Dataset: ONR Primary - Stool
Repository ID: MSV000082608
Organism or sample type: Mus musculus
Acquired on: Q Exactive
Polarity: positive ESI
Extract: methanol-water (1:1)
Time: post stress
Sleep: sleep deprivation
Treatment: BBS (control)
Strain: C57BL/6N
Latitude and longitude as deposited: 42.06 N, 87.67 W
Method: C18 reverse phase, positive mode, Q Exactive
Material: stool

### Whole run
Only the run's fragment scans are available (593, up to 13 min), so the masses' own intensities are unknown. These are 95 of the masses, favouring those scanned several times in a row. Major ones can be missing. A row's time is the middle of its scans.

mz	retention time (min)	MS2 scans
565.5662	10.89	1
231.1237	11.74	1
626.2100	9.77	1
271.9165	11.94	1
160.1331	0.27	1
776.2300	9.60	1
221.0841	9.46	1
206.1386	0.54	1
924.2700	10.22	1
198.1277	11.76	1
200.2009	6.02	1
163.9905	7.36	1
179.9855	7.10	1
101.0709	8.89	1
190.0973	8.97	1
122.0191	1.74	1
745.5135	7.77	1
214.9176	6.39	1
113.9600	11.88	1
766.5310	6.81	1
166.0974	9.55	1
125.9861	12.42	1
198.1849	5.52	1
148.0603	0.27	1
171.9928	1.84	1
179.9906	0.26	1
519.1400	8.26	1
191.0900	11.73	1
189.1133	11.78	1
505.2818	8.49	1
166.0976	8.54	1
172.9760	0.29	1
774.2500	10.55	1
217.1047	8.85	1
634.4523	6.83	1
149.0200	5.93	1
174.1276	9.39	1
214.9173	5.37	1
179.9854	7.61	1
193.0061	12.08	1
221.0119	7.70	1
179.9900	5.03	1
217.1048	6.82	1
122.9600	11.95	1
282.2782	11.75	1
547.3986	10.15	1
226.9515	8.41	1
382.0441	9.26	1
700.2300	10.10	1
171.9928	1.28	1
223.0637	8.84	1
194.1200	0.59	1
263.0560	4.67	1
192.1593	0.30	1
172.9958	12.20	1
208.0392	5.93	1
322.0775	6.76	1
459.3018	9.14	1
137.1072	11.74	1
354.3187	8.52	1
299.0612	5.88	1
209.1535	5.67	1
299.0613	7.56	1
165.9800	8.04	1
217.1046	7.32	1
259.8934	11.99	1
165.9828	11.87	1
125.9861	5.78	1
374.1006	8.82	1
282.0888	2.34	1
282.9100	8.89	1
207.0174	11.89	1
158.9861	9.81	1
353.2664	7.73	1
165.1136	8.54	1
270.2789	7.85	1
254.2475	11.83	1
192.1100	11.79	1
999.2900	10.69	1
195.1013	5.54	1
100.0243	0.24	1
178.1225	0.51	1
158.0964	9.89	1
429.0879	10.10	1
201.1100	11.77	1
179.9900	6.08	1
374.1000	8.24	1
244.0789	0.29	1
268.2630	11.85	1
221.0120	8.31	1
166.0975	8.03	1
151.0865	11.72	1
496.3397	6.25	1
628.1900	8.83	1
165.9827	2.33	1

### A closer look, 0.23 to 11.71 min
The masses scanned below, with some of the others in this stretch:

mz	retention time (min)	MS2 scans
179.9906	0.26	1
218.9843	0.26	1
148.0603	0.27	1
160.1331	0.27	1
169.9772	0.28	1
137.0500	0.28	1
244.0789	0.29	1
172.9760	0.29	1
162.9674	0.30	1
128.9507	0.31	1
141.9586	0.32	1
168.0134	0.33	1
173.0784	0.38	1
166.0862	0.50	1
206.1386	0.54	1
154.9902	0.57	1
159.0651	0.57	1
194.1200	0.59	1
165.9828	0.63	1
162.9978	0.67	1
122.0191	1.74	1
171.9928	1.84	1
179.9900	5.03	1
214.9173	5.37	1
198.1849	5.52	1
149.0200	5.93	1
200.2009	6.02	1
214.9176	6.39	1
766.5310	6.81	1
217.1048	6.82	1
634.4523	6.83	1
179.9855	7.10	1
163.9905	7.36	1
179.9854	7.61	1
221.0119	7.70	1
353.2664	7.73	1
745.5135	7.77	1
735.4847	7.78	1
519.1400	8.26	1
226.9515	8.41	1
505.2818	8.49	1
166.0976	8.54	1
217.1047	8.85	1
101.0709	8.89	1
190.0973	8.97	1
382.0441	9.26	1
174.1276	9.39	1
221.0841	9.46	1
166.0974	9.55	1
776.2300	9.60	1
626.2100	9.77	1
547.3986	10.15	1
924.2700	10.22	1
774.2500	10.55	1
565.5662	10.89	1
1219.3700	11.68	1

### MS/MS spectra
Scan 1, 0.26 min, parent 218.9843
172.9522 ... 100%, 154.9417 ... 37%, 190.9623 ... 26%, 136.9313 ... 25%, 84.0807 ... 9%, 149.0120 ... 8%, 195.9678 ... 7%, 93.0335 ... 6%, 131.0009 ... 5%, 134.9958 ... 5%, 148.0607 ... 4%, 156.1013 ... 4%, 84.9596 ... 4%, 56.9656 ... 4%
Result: Reads as inorganic or metal-containing ion.

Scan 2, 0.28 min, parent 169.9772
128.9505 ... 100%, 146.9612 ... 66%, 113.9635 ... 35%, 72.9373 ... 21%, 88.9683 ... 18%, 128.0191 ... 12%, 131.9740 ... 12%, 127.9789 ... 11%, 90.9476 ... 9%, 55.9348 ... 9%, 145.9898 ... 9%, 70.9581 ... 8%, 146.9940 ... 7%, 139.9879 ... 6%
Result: Reads as inorganic or metal-containing ion.

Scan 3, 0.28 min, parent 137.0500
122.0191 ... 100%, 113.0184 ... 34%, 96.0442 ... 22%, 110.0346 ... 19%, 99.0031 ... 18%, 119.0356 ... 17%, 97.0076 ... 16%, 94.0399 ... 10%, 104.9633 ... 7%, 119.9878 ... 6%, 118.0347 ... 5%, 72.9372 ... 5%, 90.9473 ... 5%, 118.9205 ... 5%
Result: No confident formula. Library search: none.

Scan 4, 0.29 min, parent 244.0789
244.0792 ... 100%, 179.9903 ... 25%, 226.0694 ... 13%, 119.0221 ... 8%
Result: Ion formula probably C8H15NNaO6+.

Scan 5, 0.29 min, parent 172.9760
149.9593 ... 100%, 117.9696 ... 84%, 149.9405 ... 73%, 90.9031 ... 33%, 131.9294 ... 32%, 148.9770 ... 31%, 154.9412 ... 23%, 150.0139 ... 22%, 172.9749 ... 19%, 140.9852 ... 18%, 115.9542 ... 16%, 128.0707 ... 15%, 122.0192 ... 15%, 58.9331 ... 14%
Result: Reads as inorganic or metal-containing ion.

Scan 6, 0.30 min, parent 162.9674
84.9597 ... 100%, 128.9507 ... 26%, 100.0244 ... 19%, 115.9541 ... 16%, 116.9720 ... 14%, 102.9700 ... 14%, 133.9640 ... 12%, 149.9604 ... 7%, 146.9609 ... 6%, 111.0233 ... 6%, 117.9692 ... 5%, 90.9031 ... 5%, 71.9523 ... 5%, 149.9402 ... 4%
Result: Reads as inorganic or metal-containing ion.

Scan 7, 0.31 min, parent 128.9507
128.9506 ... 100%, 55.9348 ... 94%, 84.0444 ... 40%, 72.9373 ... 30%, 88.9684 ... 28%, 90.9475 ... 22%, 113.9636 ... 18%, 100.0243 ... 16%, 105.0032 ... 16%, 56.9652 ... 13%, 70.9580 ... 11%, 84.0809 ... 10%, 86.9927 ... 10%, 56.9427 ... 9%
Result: Reads as inorganic or metal-containing ion.

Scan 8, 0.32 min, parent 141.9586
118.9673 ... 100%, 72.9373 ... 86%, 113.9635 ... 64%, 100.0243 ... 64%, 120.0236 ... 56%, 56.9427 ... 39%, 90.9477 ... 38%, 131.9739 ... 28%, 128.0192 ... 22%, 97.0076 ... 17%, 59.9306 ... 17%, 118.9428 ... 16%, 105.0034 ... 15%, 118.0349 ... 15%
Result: Reads as inorganic or metal-containing ion.

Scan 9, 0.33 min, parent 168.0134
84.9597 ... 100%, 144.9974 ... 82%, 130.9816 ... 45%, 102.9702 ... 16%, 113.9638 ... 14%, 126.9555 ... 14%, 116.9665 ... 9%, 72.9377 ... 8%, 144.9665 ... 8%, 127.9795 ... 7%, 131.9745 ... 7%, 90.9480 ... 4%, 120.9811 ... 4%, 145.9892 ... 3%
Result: Reads as inorganic or metal-containing ion.

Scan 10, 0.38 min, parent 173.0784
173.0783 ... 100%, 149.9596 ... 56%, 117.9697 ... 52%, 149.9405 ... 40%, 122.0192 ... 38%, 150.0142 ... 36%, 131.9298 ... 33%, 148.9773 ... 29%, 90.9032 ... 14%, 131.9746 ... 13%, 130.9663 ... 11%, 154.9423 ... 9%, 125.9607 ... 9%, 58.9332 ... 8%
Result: Ion formula probably C6H14NaO4+. This spectrum alone may not be enough to confirm it. Some main peaks are unassigned, so the spectrum may be mixed.

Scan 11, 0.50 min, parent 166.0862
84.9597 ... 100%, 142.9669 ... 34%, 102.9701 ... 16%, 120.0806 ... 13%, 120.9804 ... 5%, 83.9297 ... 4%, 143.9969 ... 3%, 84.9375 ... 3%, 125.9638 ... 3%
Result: Ion formula C9H12NO2+; adduct and structure open. Some main peaks are unassigned, so the spectrum may be mixed.

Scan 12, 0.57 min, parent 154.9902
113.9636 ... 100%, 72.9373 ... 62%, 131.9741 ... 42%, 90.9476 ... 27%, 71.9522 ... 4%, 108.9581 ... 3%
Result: Reads as inorganic or metal-containing ion.

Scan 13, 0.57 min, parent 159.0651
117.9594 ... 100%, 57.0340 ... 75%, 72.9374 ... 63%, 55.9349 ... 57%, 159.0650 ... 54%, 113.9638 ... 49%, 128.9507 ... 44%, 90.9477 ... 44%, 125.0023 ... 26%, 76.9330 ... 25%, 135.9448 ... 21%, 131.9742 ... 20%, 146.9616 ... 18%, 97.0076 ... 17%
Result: Ion formula probably C7H11O4+. This scan alone may not settle the call. Some main peaks are unassigned, so the spectrum may be mixed.

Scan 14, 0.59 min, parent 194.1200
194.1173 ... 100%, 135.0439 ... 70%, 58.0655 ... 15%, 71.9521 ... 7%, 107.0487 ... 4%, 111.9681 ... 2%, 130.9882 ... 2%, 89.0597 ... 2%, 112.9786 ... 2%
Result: Likely formula C11H15NO2 ([M+H]+, ion C11H16NO2+).
Peak formulas, by exact mass:
  m/z 58.0655 C3H8N+
  m/z 107.0487 C7H7O+ (loss of C4H9NO)
  m/z 135.0439 C8H7O2+ (loss of C3H9N)
  m/z 194.1173 C11H16NO2+ (precursor)
Structure candidates for C11H15NO2 [M+H]+, most likely first:
  Butyl 4-aminobenzoate, CCCCOC(=O)c1ccc(N)cc1 20%
  pentyl pyridine-4-carboxylate, CCCCCOC(=O)c1ccncc1 4%
  none of these 76%

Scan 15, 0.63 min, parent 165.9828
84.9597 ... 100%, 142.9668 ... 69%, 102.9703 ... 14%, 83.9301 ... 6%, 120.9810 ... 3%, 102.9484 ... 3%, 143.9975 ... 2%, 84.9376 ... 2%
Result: Reads as inorganic or metal-containing ion.

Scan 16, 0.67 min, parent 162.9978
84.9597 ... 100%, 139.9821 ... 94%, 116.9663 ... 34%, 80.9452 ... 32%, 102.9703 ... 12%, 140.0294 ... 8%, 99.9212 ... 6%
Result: Reads as inorganic or metal-containing ion.

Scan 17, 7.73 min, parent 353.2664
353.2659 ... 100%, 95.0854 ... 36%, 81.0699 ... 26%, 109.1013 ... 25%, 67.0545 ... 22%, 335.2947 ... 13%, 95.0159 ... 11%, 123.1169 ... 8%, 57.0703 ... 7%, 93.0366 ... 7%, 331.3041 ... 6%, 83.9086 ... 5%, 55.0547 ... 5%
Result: Ion formula probably C19H38NaO4+.
Peak formulas, by exact mass:
  m/z 55.0547 C4H7+
  m/z 57.0703 C4H9+
  m/z 67.0545 C5H7+
  m/z 81.0699 C6H9+
  m/z 95.0854 C7H11+
  m/z 109.1013 C8H13+
  m/z 123.1169 C9H15+
  m/z 353.2659 C19H38NaO4+ (precursor)

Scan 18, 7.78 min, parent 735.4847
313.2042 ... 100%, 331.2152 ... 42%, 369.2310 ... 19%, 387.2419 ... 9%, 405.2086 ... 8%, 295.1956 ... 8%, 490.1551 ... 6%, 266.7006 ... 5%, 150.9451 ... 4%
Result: Ion formula probably C36H72NaO13+. This ion alone may not settle the call. Some main peaks are unassigned, so the spectrum may be mixed.

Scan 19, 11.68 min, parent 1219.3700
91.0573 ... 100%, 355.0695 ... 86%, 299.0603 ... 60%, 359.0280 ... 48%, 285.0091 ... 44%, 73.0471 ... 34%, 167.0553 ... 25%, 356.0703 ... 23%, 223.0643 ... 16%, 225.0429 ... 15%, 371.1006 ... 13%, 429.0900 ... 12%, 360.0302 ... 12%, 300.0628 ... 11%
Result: Reads as siloxane background ion.

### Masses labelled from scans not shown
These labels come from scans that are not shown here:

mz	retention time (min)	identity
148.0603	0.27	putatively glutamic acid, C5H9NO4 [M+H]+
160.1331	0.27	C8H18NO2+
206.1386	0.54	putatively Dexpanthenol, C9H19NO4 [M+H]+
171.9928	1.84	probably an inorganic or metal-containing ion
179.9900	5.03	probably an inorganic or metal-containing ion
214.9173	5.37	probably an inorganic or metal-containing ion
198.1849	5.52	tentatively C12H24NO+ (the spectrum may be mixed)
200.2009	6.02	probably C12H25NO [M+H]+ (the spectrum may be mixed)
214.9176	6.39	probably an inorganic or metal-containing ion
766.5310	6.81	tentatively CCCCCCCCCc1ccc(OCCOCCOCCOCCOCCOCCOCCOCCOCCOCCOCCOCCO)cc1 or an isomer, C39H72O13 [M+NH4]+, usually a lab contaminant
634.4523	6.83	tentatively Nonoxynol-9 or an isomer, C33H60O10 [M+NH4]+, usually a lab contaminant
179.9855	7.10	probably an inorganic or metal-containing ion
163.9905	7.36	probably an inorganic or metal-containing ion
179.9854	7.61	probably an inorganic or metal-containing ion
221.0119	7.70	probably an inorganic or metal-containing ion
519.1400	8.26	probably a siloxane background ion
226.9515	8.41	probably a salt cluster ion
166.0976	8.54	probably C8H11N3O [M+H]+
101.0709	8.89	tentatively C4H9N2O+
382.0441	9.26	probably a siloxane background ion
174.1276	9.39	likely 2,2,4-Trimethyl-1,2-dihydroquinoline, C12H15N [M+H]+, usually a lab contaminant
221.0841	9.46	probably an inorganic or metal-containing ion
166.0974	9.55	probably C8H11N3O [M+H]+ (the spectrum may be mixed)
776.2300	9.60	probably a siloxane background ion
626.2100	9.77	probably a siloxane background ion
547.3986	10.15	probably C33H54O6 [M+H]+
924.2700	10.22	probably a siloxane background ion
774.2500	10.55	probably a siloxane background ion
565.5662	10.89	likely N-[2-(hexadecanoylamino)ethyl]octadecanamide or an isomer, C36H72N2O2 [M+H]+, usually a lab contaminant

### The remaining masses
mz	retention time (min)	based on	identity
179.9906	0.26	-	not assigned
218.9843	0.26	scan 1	probably an inorganic or metal-containing ion
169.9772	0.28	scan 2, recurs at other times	probably an inorganic or metal-containing ion (perhaps background, or a peak's tail)
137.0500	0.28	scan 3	not assigned
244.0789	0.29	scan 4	tentatively C8H15NNaO6+
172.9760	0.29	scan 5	probably an inorganic or metal-containing ion
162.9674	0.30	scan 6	probably an inorganic or metal-containing ion
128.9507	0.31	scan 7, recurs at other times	probably an inorganic or metal-containing ion (perhaps background, or a peak's tail)
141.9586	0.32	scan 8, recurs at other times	probably an inorganic or metal-containing ion (perhaps background, or a peak's tail)
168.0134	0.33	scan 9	probably an inorganic or metal-containing ion
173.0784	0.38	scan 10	tentatively C6H14NaO4+ (the spectrum may be mixed)
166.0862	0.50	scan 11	probably C9H12NO2+ (the spectrum may be mixed)
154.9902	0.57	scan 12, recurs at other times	probably an inorganic or metal-containing ion (perhaps background, or a peak's tail)
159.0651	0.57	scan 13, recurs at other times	tentatively C7H11O4+ (the spectrum may be mixed) (perhaps background, or a peak's tail)
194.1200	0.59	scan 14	probably C11H15NO2 [M+H]+
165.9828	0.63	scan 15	probably an inorganic or metal-containing ion
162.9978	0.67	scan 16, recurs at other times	probably an inorganic or metal-containing ion (perhaps background, or a peak's tail)
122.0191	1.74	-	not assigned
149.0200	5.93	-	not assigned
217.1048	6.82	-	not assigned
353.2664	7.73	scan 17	tentatively C19H38NaO4+
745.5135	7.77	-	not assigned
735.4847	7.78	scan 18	tentatively C36H72NaO13+ (the spectrum may be mixed)
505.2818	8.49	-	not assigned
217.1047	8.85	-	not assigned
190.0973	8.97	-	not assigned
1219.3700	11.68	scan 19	probably a siloxane background ion